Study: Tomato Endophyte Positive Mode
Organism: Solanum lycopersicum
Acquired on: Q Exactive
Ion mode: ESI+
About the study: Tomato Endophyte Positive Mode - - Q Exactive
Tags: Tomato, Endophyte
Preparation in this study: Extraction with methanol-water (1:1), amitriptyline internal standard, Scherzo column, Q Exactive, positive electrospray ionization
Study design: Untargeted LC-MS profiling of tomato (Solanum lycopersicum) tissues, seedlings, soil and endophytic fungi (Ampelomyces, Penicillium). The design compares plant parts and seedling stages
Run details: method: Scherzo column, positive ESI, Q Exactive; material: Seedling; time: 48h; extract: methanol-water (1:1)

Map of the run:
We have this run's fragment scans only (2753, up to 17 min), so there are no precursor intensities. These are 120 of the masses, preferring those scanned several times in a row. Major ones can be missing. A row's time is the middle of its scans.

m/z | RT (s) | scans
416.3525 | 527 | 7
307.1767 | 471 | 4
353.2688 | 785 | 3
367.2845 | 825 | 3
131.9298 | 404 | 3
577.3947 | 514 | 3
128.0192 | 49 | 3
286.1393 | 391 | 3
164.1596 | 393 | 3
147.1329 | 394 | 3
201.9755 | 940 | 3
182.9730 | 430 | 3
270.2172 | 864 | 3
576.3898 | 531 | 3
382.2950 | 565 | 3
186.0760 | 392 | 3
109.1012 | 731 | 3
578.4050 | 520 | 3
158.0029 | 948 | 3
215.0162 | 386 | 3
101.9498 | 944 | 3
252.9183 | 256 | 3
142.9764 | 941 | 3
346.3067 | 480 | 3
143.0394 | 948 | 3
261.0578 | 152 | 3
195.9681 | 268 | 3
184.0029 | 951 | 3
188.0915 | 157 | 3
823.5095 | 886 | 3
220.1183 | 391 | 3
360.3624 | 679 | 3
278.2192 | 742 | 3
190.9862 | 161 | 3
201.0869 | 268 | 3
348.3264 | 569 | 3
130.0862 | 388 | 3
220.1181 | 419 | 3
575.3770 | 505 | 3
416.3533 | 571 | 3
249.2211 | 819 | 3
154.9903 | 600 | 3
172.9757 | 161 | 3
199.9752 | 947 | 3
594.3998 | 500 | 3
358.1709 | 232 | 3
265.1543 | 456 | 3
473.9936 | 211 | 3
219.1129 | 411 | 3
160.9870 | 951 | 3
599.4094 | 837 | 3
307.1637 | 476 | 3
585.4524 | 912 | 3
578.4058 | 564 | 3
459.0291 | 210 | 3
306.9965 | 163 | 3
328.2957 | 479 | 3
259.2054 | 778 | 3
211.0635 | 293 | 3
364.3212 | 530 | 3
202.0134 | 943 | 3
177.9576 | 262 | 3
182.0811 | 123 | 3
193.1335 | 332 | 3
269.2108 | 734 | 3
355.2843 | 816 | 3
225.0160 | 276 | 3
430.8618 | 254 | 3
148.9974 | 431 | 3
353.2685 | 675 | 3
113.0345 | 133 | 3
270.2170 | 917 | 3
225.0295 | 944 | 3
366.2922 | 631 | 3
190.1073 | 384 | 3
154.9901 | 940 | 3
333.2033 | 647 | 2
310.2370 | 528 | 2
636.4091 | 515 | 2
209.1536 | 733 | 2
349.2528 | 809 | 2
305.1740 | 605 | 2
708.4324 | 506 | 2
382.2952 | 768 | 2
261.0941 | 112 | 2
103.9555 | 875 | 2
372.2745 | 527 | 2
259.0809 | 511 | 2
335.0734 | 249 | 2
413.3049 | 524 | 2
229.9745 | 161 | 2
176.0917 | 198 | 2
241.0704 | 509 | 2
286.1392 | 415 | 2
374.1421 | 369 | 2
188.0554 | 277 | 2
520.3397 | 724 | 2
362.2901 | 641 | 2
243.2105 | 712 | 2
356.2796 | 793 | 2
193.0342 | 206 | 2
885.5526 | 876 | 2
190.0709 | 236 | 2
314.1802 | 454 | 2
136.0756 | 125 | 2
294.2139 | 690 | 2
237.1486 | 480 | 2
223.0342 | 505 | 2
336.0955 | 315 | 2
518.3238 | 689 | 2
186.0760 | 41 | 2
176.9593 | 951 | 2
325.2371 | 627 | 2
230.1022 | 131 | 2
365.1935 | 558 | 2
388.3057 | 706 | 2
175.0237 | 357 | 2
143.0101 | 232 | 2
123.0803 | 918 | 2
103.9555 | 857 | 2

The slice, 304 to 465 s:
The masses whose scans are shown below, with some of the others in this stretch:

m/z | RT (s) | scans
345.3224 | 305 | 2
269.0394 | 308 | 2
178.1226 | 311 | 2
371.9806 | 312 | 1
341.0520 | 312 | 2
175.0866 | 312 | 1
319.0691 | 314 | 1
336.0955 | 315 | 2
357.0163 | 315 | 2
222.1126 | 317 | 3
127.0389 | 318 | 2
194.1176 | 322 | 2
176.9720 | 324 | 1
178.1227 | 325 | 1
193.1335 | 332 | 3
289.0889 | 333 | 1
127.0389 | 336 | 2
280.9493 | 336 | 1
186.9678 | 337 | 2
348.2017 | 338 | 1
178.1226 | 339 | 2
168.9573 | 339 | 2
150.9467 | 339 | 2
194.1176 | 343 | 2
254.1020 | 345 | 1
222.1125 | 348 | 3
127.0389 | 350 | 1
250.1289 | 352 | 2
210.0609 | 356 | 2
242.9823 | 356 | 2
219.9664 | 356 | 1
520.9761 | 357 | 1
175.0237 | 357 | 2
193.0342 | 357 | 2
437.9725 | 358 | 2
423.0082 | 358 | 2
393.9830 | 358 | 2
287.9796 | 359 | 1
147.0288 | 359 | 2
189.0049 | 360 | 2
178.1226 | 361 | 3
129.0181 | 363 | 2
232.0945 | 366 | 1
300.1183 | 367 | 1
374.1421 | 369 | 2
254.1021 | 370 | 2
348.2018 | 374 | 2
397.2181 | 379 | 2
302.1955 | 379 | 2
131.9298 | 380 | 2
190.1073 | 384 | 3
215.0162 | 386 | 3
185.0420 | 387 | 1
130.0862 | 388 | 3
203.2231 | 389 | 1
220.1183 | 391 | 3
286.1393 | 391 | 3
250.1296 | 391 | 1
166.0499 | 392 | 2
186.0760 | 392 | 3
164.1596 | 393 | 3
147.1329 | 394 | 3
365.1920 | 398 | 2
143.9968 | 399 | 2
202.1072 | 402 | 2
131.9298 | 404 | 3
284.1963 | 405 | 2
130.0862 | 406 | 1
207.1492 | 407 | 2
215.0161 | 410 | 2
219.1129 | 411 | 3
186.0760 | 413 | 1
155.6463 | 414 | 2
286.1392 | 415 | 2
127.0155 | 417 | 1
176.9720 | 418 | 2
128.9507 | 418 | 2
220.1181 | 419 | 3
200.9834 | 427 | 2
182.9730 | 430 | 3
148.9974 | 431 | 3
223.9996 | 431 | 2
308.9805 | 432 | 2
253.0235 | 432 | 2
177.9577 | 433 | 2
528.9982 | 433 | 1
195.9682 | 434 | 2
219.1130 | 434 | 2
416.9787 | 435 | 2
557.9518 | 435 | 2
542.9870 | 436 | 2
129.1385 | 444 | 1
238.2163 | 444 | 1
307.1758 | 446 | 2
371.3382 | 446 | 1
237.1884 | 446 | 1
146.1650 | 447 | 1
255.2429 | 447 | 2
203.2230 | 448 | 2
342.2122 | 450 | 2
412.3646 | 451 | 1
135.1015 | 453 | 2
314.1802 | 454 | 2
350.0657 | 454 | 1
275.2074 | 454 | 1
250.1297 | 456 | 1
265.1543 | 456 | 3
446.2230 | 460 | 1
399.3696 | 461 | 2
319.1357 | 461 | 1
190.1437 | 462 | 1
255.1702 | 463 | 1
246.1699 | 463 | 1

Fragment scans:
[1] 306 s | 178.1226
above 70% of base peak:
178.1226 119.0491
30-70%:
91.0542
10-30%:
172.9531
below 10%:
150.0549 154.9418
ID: The ion is C11H16NO+. (p = 1.00).
Candidates for C11H16NO [M]+, with the chance of each:
- [(E)-2-(4-hydroxyphenyl)ethenyl]-trimethylazanium, C[N+](C)(C)C=Cc1ccc(O)cc1 12%
- trimethyl(phenacyl)azanium, C[N+](C)(C)CC(=O)c1ccccc1 10%
- trimethyl-(4-methylbenzoyl)azanium, Cc1ccc(C(=O)[N+](C)(C)C)cc1 6%
- (2-formylphenyl)methyl-trimethylazanium, C[N+](C)(C)Cc1ccccc1C=O 5%
- none of these 67%
Peaks:
- 178.1226 C11H16NO+ precursor
- 119.0491 C8H7O+
- 91.0542 C7H7+

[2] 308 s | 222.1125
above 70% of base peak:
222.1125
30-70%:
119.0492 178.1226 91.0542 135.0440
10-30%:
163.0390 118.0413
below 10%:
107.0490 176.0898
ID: The ion is C12H16NO3+. (p = 1.00).
Peaks:
- 222.1125 C12H16NO3+ precursor
- 178.1226 C11H16NO+
- 163.0390 C9H7O3+
- 135.0440 C8H7O2+
- 119.0492 C8H7O+
- 118.0413 C8H6O+•
- 107.0490 C7H7O+
- 91.0542 C7H7+

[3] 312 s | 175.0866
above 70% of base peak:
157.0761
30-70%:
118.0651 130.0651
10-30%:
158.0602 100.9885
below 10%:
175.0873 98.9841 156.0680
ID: Ion C10H11N2O+, likely [M+H]+ of C10H10N2O; structure open. (p = 1.00).
Candidates for C10H10N2O [M+H]+, with the chance of each:
- 2-amino-1-(1H-indol-3-yl)ethanone, NCC(=O)c1c[nH]c2ccccc12 33%
- none of these 67%
Peaks:
- 175.0873 C10H11N2O+ precursor
- 158.0602 C10H8NO+
- 157.0761 C10H9N2+
- 130.0651 C9H8N+
- 118.0651 C8H8N+

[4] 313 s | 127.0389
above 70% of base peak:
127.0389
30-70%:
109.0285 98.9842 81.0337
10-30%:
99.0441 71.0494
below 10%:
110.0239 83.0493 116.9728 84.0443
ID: The ion is C6H7O3+. Possibly formed in the source. (p = 1.00).
Peaks:
- 127.0389 C6H7O3+ precursor
- 109.0285 C6H5O2+
- 99.0441 C5H7O2+
- 83.0493 C5H7O+
- 81.0337 C5H5O+
- 71.0494 C4H7O+

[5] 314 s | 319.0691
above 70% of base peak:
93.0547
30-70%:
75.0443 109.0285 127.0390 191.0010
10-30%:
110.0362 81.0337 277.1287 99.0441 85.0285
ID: Tentatively O=S(=O)(O)CC1OC(OCC(O)CO)C(O)C(O)C1O or a related isomer (C9H18O10S, [M+H]+). (p = 0.52). Likely class: Glycerolipids.
Peaks:
- 191.0010 C6H7O5S+
- 127.0390 C6H7O3+
- 110.0362 C6H6O2+•
- 109.0285 C6H5O2+
- 99.0441 C5H7O2+
- 93.0547 C3H9O3+
- 85.0285 C4H5O2+
- 81.0337 C5H5O+
- 75.0443 C3H7O2+

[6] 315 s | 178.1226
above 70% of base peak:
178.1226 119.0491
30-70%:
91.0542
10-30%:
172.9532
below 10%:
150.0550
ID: The ion is C11H16NO+. (p = 1.00).
Candidates for C11H16NO [M]+, with the chance of each:
- [(E)-2-(4-hydroxyphenyl)ethenyl]-trimethylazanium, C[N+](C)(C)C=Cc1ccc(O)cc1 12%
- trimethyl(phenacyl)azanium, C[N+](C)(C)CC(=O)c1ccccc1 10%
- trimethyl-(4-methylbenzoyl)azanium, Cc1ccc(C(=O)[N+](C)(C)C)cc1 6%
- (2-formylphenyl)methyl-trimethylazanium, C[N+](C)(C)Cc1ccccc1C=O 5%
- none of these 67%
Peaks:
- 178.1226 C11H16NO+ precursor
- 119.0491 C8H7O+
- 91.0542 C7H7+

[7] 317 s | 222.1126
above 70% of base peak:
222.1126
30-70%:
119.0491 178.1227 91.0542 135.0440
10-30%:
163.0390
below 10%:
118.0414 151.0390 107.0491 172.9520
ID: The ion is C12H16NO3+. (p = 1.00).
Peaks:
- 222.1126 C12H16NO3+ precursor
- 178.1227 C11H16NO+
- 163.0390 C9H7O3+
- 151.0390 C8H7O3+
- 135.0440 C8H7O2+
- 119.0491 C8H7O+
- 118.0414 C8H6O+•
- 107.0491 C7H7O+
- 91.0542 C7H7+

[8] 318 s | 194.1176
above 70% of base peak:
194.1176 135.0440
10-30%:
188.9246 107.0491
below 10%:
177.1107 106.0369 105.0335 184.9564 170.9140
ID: The ion is C11H16NO2+. (p = 0.98).
Peaks:
- 194.1176 C11H16NO2+ precursor
- 135.0440 C8H7O2+
- 107.0491 C7H7O+
- 105.0335 C7H5O+

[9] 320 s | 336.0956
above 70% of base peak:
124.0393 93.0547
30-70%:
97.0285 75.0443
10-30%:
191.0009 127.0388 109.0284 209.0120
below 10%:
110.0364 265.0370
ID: Comes out with scan 5, and together they fit one molecule, C9H18O10S, as [M+H]+ there and [M+NH4]+ here. The ion is then C9H22NO10S+.
Peaks:
- 265.0370 C9H13O7S+
- 209.0120 C6H9O6S+
- 191.0009 C6H7O5S+
- 127.0388 C6H7O3+
- 109.0284 C6H5O2+
- 97.0285 C5H5O2+
- 93.0547 C3H9O3+
- 75.0443 C3H7O2+

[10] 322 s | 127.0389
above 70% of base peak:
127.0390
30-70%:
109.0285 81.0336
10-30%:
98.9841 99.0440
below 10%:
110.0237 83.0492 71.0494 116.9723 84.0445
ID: The ion is C6H7O3+. (p = 1.00).
Peaks:
- 127.0390 C6H7O3+ precursor
- 109.0285 C6H5O2+
- 99.0440 C5H7O2+
- 83.0492 C5H7O+
- 81.0336 C5H5O+
- 71.0494 C4H7O+

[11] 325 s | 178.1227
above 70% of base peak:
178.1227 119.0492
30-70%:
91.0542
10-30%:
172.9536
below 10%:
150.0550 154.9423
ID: The ion is C11H16NO+. (p = 1.00).
Candidates for C11H16NO [M]+, with the chance of each:
- [(E)-2-(4-hydroxyphenyl)ethenyl]-trimethylazanium, C[N+](C)(C)C=Cc1ccc(O)cc1 12%
- trimethyl(phenacyl)azanium, C[N+](C)(C)CC(=O)c1ccccc1 10%
- trimethyl-(4-methylbenzoyl)azanium, Cc1ccc(C(=O)[N+](C)(C)C)cc1 6%
- (2-formylphenyl)methyl-trimethylazanium, C[N+](C)(C)Cc1ccccc1C=O 5%
- none of these 67%
Peaks:
- 178.1227 C11H16NO+ precursor
- 119.0492 C8H7O+
- 91.0542 C7H7+

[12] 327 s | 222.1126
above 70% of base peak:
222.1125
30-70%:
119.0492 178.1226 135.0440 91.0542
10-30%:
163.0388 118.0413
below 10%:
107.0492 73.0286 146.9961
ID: The ion is C12H16NO3+. (p = 1.00).
Peaks:
- 222.1125 C12H16NO3+ precursor
- 178.1226 C11H16NO+
- 163.0388 C9H7O3+
- 135.0440 C8H7O2+
- 119.0492 C8H7O+
- 118.0413 C8H6O+•
- 107.0492 C7H7O+
- 91.0542 C7H7+
- 73.0286 C3H5O2+

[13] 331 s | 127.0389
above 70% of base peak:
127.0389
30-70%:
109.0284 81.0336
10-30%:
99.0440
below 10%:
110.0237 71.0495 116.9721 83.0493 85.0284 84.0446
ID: The ion is C6H7O3+. (p = 1.00).
Peaks:
- 127.0389 C6H7O3+ precursor
- 109.0284 C6H5O2+
- 99.0440 C5H7O2+
- 85.0284 C4H5O2+
- 83.0493 C5H7O+
- 81.0336 C5H5O+
- 71.0495 C4H7O+

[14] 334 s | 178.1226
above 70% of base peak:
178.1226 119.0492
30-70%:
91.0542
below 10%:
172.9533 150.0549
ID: The ion is C11H16NO+. (p = 1.00).
Candidates for C11H16NO [M]+, with the chance of each:
- [(E)-2-(4-hydroxyphenyl)ethenyl]-trimethylazanium, C[N+](C)(C)C=Cc1ccc(O)cc1 12%
- trimethyl(phenacyl)azanium, C[N+](C)(C)CC(=O)c1ccccc1 10%
- trimethyl-(4-methylbenzoyl)azanium, Cc1ccc(C(=O)[N+](C)(C)C)cc1 6%
- (2-formylphenyl)methyl-trimethylazanium, C[N+](C)(C)Cc1ccccc1C=O 5%
- none of these 67%
Peaks:
- 178.1226 C11H16NO+ precursor
- 119.0492 C8H7O+
- 91.0542 C7H7+

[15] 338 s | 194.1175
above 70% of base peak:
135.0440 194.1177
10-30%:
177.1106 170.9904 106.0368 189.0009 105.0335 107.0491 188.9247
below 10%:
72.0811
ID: The ion is C11H16NO2+. (p = 0.98).
Peaks:
- 194.1177 C11H16NO2+ precursor
- 135.0440 C8H7O2+
- 107.0491 C7H7O+
- 105.0335 C7H5O+
- 72.0811 C4H10N+

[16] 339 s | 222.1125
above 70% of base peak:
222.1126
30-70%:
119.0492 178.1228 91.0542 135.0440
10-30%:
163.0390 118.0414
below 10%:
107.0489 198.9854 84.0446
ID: The ion is C12H16NO3+. (p = 1.00).
Peaks:
- 222.1126 C12H16NO3+ precursor
- 178.1228 C11H16NO+
- 163.0390 C9H7O3+
- 135.0440 C8H7O2+
- 119.0492 C8H7O+
- 118.0414 C8H6O+•
- 107.0489 C7H7O+
- 91.0542 C7H7+
- 84.0446 C4H6NO+

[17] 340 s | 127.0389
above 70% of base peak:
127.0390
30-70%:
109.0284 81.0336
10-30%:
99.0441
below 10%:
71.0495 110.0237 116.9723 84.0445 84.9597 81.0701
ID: The ion is C6H7O3+. (p = 1.00).
Peaks:
- 127.0390 C6H7O3+ precursor
- 109.0284 C6H5O2+
- 99.0441 C5H7O2+
- 81.0336 C5H5O+
- 71.0495 C4H7O+

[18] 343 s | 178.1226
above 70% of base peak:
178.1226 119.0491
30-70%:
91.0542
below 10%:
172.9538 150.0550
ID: The ion is C11H16NO+. (p = 1.00).
Candidates for C11H16NO [M]+, with the chance of each:
- [(E)-2-(4-hydroxyphenyl)ethenyl]-trimethylazanium, C[N+](C)(C)C=Cc1ccc(O)cc1 12%
- trimethyl(phenacyl)azanium, C[N+](C)(C)CC(=O)c1ccccc1 10%
- trimethyl-(4-methylbenzoyl)azanium, Cc1ccc(C(=O)[N+](C)(C)C)cc1 6%
- (2-formylphenyl)methyl-trimethylazanium, C[N+](C)(C)Cc1ccccc1C=O 5%
- none of these 67%
Peaks:
- 178.1226 C11H16NO+ precursor
- 119.0491 C8H7O+
- 91.0542 C7H7+

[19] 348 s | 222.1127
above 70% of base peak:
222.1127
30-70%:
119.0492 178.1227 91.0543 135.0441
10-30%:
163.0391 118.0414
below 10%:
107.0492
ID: The ion is C12H16NO3+. (p = 1.00).
Peaks:
- 222.1127 C12H16NO3+ precursor
- 178.1227 C11H16NO+
- 163.0391 C9H7O3+
- 135.0441 C8H7O2+
- 119.0492 C8H7O+
- 118.0414 C8H6O+•
- 107.0492 C7H7O+
- 91.0543 C7H7+

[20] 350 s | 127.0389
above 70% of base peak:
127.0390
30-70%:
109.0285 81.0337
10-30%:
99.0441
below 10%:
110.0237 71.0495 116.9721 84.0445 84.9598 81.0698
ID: The ion is C6H7O3+. (p = 1.00).
Peaks:
- 127.0390 C6H7O3+ precursor
- 109.0285 C6H5O2+
- 99.0441 C5H7O2+
- 81.0337 C5H5O+
- 71.0495 C4H7O+

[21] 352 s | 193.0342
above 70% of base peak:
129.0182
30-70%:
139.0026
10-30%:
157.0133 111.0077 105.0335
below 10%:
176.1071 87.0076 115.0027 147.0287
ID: [M+H]+ of Citric acid (C6H8O7); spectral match. O=C(O)CC(O)(CC(=O)O)C(=O)O. Belongs to Organic acids and derivatives > Carboxylic acids and derivatives.
Peaks:
- 157.0133 C6H5O5+
- 147.0287 C5H7O5+
- 129.0182 C5H5O4+
- 115.0027 C4H3O4+
- 111.0077 C5H3O3+
- 87.0076 C3H3O3+

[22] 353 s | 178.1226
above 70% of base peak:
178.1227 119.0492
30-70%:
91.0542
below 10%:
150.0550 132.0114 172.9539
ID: The ion is C11H16NO+. (p = 1.00).
Candidates for C11H16NO [M]+, with the chance of each:
- [(E)-2-(4-hydroxyphenyl)ethenyl]-trimethylazanium, C[N+](C)(C)C=Cc1ccc(O)cc1 12%
- trimethyl(phenacyl)azanium, C[N+](C)(C)CC(=O)c1ccccc1 10%
- trimethyl-(4-methylbenzoyl)azanium, Cc1ccc(C(=O)[N+](C)(C)C)cc1 6%
- (2-formylphenyl)methyl-trimethylazanium, C[N+](C)(C)Cc1ccccc1C=O 5%
- none of these 67%
Peaks:
- 178.1227 C11H16NO+ precursor
- 119.0492 C8H7O+
- 91.0542 C7H7+

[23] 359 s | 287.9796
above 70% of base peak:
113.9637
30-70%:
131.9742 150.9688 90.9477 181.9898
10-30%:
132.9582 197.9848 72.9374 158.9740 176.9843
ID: Reads as inorganic or metal-containing ion. (p = 0.80)

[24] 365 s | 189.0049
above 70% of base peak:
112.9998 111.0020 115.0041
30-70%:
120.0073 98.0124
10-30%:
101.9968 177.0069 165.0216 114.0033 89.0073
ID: Mass differences fit C2H2O3 to 115.0041.

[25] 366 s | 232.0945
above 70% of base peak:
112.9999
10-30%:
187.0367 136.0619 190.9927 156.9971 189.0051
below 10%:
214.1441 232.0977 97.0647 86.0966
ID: The ion is C11H15NNaO3+. This ion alone may not settle the call. (p = 0.97).
Peaks:
- 187.0367 C9H8NaO3+
- 97.0647 C6H9O+
- 86.0966 C5H12N+

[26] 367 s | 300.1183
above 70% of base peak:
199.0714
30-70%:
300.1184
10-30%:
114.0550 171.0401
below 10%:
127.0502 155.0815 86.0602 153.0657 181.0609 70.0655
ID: Ion C12H18N3O6+, likely [M+H]+ of C12H17N3O6; structure open. (p = 0.89).
Peaks:
- 300.1184 C12H18N3O6+ precursor
- 199.0714 C8H11N2O4+
- 181.0609 C8H9N2O3+
- 171.0401 C6H7N2O4+
- 155.0815 C7H11N2O2+
- 153.0657 C7H9N2O2+
- 127.0502 C5H7N2O2+
- 114.0550 C5H8NO2+
- 86.0602 C4H8NO+

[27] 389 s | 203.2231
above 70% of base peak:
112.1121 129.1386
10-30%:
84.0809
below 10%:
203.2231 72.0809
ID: Best structure, with high confidence: Spermine, NCCCNCCCCNCCCN (C10H26N4, [M+H]+). Some main peaks are unassigned, so the spectrum may be mixed.

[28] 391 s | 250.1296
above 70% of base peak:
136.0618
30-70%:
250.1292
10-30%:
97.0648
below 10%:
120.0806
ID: The ion is C11H16N5O2+. (p = 0.98).
Peaks:
- 250.1292 C11H16N5O2+ precursor
- 136.0618 C5H6N5+
- 120.0806 C8H10N+
- 97.0648 C6H9O+

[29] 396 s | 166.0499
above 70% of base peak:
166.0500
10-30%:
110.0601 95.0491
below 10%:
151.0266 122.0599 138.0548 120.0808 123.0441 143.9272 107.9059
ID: Ion C8H8NO3+, likely [M+H]+ of C8H7NO3; structure open. (p = 0.86).
Candidates for C8H7NO3 [M+H]+, with the chance of each:
- Coixol, COc1ccc2nc(O)oc2c1 45%
- 5-methoxy-3H-1,3-benzoxazol-2-one, COc1ccc2oc(=O)[nH]c2c1 11%
- none of these 44%
Peaks:
- 166.0500 C8H8NO3+ precursor
- 151.0266 C7H5NO3+•
- 138.0548 C7H8NO2+
- 123.0441 C7H7O2+
- 122.0599 C7H8NO+
- 110.0601 C6H8NO+
- 95.0491 C6H7O+

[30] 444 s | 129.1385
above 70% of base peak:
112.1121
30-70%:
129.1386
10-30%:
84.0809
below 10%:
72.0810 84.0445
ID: The ion is C7H17N2+. (p = 1.00). Likely class: Organonitrogen compounds. Possibly formed in the source.
Peaks:
- 129.1386 C7H17N2+ precursor
- 112.1121 C7H14N+
- 84.0809 C5H10N+
- 72.0810 C4H10N+

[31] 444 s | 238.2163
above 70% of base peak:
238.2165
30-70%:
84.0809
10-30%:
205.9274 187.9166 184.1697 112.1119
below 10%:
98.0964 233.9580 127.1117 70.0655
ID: The ion is C15H28NO+. This ion alone may not settle the call. (p = 0.95).
Peaks:
- 238.2165 C15H28NO+ precursor
- 184.1697 C11H22NO+
- 127.1117 C8H15O+
- 112.1119 C7H14N+
- 98.0964 C6H12N+
- 84.0809 C5H10N+
- 70.0655 C4H8N+

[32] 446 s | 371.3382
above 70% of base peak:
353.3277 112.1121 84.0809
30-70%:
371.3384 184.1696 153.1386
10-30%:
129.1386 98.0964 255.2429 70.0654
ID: Ion C20H43N4O2+, likely [M+H]+ of C20H42N4O2; structure open. (p = 0.94).
Peaks:
- 371.3384 C20H43N4O2+ precursor
- 353.3277 C20H41N4O+
- 255.2429 C15H31N2O+
- 184.1696 C11H22NO+
- 153.1386 C9H17N2+
- 129.1386 C7H17N2+
- 112.1121 C7H14N+
- 98.0964 C6H12N+
- 84.0809 C5H10N+
- 70.0654 C4H8N+

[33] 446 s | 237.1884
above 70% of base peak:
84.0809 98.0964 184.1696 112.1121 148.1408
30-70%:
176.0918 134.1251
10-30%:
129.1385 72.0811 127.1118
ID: Unassigned.

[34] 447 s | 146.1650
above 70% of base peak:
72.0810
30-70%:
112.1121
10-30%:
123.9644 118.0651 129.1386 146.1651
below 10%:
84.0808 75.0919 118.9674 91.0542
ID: Best structure, with high confidence: spermidine, NCCCCNCCCN (C7H19N3, [M+H]+). (p = 0.92). Likely class: Organonitrogen compounds.
Candidates for C7H19N3 [M+H]+, with the chance of each:
- spermidine, NCCCCNCCCN 92%
- none of these 8%
Peaks:
- 146.1651 C7H20N3+ precursor
- 129.1386 C7H17N2+
- 75.0919 C3H11N2+
- 72.0810 C4H10N+

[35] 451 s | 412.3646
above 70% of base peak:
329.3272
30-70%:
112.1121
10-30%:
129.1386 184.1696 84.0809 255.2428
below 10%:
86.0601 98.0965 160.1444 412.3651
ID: The ion is C22H46N5O2+. This ion alone may not settle the call. (p = 0.92).
Peaks:
- 412.3651 C22H46N5O2+ precursor
- 329.3272 C18H41N4O+
- 255.2428 C15H31N2O+
- 184.1696 C11H22NO+
- 129.1386 C7H17N2+
- 112.1121 C7H14N+
- 98.0965 C6H12N+
- 86.0601 C4H8NO+
- 84.0809 C5H10N+

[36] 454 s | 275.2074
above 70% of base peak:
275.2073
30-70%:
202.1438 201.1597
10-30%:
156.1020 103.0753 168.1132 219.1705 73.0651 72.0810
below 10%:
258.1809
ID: Ion C12H27N4O3+, likely [M+H]+ of C12H26N4O3; structure open. (p = 0.83). Likely class: Carboxylic acids and derivatives.
Peaks:
- 275.2073 C12H27N4O3+ precursor
- 258.1809 C12H24N3O3+
- 219.1705 C10H23N2O3+
- 202.1438 C10H20NO3+
- 201.1597 C10H21N2O2+
- 156.1020 C8H14NO2+
- 103.0753 C5H11O2+
- 73.0651 C4H9O+
- 72.0810 C4H10N+

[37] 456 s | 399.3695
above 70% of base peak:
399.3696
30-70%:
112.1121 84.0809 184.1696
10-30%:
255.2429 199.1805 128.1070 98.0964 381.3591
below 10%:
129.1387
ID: Ion C22H47N4O2+, likely [M+H]+ of C22H46N4O2; structure open. (p = 0.75).
Peaks:
- 399.3696 C22H47N4O2+ precursor
- 381.3591 C22H45N4O+
- 255.2429 C15H31N2O+
- 199.1805 C11H23N2O+
- 184.1696 C11H22NO+
- 129.1387 C7H17N2+
- 128.1070 C7H14NO+
- 112.1121 C7H14N+
- 98.0964 C6H12N+
- 84.0809 C5H10N+

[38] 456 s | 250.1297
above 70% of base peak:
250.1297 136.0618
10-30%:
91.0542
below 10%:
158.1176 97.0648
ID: Ion C11H16N5O2+, likely [M+H]+ of C11H15N5O2; structure open. (p = 0.94).
Peaks:
- 250.1297 C11H16N5O2+ precursor
- 136.0618 C5H6N5+
- 91.0542 C7H7+

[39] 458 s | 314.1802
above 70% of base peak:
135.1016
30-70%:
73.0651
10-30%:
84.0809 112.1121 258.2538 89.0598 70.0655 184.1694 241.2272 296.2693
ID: Ranked ion formulas (unconfirmed): C12H28NO8+ 0.25. Fragments with one fitting formula: 135.1016 C6H15O3+, 112.1121 C7H14N+, 89.0598 C4H9O2+, 84.0809 C5H10N+, 73.0651 C4H9O+, 70.0655 C4H8N+. Commonly read as 89.0598 (polyethylene glycol unit), 84.0809 (lysine or pipecolate immonium), 70.0655 (proline immonium), though other structures fit.

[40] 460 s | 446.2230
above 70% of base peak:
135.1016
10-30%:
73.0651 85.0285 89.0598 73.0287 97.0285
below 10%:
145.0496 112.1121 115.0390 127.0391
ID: Ranked ion formulas (unconfirmed): C17H36NO12+ 0.88. Assuming C17H36NO12+: peaks explained: 145.0496 C6H9O4+, 135.1016 C6H15O3+, 127.0391 C6H7O3+, 115.0390 C5H7O3+, 97.0285 C5H5O2+, 89.0598 C4H9O2+, 85.0285 C4H5O2+, 73.0651 C4H9O+, 73.0287 C3H5O2+.

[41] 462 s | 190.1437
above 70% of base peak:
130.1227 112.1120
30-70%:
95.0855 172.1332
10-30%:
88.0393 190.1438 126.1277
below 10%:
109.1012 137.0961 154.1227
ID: Ion C9H20NO3+, likely [M+H]+ of C9H19NO3; structure open. (p = 0.99). Likely class: Carboxylic acids and derivatives.
Candidates for C9H19NO3 [M+H]+, with the chance of each:
- CCCCCC(O)C(N)CC(=O)O (in silico) 19%
- CCCCC(O)CC(N)CC(=O)O (in silico) 3%
- none of these 78%
Peaks:
- 190.1438 C9H20NO3+ precursor
- 172.1332 C9H18NO2+
- 154.1227 C9H16NO+
- 137.0961 C9H13O+
- 130.1227 C7H16NO+
- 126.1277 C8H16N+
- 112.1120 C7H14N+
- 109.1012 C8H13+
- 95.0855 C7H11+
- 88.0393 C3H6NO2+

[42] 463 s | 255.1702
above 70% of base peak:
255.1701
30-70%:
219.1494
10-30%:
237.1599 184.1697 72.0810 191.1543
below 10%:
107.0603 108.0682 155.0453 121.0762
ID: The ion is C13H23N2O3+. (p = 0.98).
Candidates for C13H22N2O3 [M+H]+, with the chance of each:
- O=C(O)CCCCCCCCC(O)c1cnc[nH]1 (in silico) 11%
- none of these 89%
Peaks:
- 255.1701 C13H23N2O3+ precursor
- 237.1599 C13H21N2O2+
- 219.1494 C13H19N2O+
- 191.1543 C12H19N2+
- 184.1697 C11H22NO+
- 155.0453 C6H7N2O3+
- 121.0762 C7H9N2+
- 107.0603 C6H7N2+
- 72.0810 C4H10N+

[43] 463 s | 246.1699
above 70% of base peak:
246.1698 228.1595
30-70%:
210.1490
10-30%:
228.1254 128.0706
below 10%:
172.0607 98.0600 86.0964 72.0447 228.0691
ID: The ion is C12H24NO4+. (p = 0.98).
Peaks:
- 246.1698 C12H24NO4+ precursor
- 228.1595 C12H22NO3+
- 210.1490 C12H20NO2+
- 128.0706 C6H10NO2+
- 98.0600 C5H8NO+
- 86.0964 C5H12N+
- 72.0447 C3H6NO+

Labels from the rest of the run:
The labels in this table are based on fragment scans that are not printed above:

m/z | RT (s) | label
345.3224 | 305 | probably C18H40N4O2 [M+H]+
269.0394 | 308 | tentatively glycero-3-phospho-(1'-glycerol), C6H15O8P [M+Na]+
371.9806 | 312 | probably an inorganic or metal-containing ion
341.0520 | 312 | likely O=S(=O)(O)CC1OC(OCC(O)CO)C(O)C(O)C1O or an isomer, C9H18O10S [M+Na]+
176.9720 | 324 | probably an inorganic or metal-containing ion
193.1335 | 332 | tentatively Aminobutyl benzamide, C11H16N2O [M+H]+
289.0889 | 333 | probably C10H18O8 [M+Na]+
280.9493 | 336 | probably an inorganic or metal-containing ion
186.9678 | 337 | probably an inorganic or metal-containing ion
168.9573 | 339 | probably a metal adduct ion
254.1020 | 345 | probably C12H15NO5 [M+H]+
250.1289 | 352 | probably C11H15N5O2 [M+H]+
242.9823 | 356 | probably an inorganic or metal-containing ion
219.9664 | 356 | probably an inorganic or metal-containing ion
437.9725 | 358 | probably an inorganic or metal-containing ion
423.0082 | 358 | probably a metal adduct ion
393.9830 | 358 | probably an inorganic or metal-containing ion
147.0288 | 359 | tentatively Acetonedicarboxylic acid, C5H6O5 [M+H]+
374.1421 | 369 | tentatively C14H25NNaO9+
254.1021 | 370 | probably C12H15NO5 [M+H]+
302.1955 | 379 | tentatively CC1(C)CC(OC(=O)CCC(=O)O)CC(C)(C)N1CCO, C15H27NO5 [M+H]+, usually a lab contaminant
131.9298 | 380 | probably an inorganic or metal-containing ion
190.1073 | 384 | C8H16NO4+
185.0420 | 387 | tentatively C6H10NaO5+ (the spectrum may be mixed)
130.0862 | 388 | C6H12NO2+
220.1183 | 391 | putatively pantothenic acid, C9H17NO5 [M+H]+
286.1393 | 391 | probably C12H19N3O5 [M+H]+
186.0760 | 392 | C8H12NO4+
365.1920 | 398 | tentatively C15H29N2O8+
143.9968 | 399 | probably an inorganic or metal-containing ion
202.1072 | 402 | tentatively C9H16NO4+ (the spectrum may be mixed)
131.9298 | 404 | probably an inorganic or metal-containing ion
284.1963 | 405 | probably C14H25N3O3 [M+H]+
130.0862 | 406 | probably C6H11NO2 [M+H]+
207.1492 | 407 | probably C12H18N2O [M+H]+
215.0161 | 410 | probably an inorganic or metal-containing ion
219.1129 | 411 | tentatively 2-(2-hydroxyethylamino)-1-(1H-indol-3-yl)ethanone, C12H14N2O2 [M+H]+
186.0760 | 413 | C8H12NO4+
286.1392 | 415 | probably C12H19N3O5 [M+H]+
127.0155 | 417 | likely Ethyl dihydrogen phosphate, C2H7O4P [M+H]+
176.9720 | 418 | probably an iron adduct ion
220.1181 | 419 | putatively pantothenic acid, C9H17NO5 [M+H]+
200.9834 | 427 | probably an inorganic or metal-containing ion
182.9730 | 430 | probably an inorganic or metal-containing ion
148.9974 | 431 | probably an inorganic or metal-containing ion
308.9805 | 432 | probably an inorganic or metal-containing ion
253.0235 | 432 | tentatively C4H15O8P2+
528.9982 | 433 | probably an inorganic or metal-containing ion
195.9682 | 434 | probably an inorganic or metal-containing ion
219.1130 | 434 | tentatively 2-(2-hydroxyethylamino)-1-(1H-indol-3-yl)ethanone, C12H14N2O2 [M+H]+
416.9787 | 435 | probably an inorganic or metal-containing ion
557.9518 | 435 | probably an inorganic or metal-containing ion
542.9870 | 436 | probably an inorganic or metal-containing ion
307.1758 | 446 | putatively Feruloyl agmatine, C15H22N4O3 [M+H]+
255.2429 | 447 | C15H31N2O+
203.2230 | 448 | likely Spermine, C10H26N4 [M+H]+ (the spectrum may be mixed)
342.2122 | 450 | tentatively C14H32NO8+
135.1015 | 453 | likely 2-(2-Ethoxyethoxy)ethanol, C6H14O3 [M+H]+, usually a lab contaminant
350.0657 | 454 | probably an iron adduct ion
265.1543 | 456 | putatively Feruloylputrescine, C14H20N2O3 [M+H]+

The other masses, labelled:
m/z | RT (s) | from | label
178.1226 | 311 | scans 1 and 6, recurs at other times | C11H16NO+ (perhaps background, or a peak's tail)
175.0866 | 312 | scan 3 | probably C10H10N2O [M+H]+
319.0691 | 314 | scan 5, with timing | probably [M+H]+ of the molecule that gives 341.0520 (likely O=S(=O)(O)CC1OC(OCC(O)CO)C(O)C(O)C1O or an isomer)
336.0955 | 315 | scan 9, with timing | probably [M+NH4]+ of the molecule that gives 341.0520 (likely O=S(=O)(O)CC1OC(OCC(O)CO)C(O)C(O)C1O or an isomer)
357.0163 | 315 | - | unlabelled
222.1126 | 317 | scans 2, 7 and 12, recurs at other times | C12H16NO3+ (perhaps background, or a peak's tail)
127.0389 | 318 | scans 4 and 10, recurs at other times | C6H7O3+ (perhaps background, or a peak's tail)
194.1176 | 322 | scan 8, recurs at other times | C11H16NO2+ (perhaps background, or a peak's tail)
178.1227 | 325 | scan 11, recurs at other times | C11H16NO+ (perhaps background, or a peak's tail)
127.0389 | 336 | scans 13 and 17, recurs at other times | C6H7O3+ (perhaps background, or a peak's tail)
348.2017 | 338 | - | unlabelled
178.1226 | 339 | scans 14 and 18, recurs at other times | C11H16NO+ (perhaps background, or a peak's tail)
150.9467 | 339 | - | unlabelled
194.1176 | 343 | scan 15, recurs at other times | C11H16NO2+ (perhaps background, or a peak's tail)
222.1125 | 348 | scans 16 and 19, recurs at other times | C12H16NO3+ (perhaps background, or a peak's tail)
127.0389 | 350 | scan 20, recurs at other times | C6H7O3+ (perhaps background, or a peak's tail)
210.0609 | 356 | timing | probably [M+NH4]+ of the molecule that gives 193.0342 (putatively Citric acid)
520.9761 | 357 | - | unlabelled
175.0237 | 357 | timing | probably [M+H-H2O]+ of the molecule that gives 193.0342 (putatively Citric acid)
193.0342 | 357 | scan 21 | putatively Citric acid, C6H8O7 [M+H]+
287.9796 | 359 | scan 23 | probably an inorganic or metal-containing ion
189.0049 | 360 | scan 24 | unlabelled
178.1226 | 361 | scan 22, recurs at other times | C11H16NO+ (perhaps background, or a peak's tail)
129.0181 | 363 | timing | probably [M+H-H2O]+ of the molecule that gives 147.0288 (tentatively Acetonedicarboxylic acid)
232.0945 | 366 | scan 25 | probably C11H15NNaO3+
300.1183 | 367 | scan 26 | probably C12H17N3O6 [M+H]+
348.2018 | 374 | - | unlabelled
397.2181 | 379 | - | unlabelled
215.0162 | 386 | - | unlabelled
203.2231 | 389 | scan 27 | likely Spermine, C10H26N4 [M+H]+ (the spectrum may be mixed)
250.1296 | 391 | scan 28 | C11H16N5O2+
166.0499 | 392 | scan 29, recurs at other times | probably C8H7NO3 [M+H]+ (perhaps background, or a peak's tail)
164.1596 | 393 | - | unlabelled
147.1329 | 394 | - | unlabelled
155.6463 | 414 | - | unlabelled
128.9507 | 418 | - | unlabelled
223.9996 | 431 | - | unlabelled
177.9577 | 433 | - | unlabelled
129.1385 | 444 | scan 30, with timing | probably [M+H-NH3]+ of the molecule that gives 146.1650 (spermidine)
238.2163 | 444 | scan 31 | probably C15H28NO+
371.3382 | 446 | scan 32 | probably C20H42N4O2 [M+H]+
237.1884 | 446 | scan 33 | unlabelled
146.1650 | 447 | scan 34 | spermidine, C7H19N3 [M+H]+
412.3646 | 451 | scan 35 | probably C22H46N5O2+
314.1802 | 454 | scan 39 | unlabelled
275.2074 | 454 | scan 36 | probably C12H26N4O3 [M+H]+
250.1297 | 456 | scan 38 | probably C11H15N5O2 [M+H]+
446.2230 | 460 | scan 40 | unlabelled
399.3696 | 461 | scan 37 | probably C22H46N4O2 [M+H]+
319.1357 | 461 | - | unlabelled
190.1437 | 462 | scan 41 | probably C9H19NO3 [M+H]+
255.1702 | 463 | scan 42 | C13H23N2O3+
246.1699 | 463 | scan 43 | C12H24NO4+

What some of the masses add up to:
- At 312 s, 3 masses probably come from one molecule, likely O=S(=O)(O)CC1OC(OCC(O)CO)C(O)C(O)C1O or an isomer (C9H18O10S): 341.0520 [M+Na]+, 319.0691 [M+H]+ and 336.0955 [M+NH4]+.
- At 357 s, 3 masses probably come from one molecule, putatively Citric acid (C6H8O7): 193.0342 [M+H]+, 210.0609 [M+NH4]+ and 175.0237 [M+H-H2O]+.
- At 359 s, 2 masses probably come from one molecule, tentatively Acetonedicarboxylic acid (C5H6O5): 147.0288 [M+H]+ and 129.0181 [M+H-H2O]+.
- At 447 s, 2 masses probably come from one molecule, spermidine (C7H19N3): 146.1650 [M+H]+ and 129.1385 [M+H-NH3]+.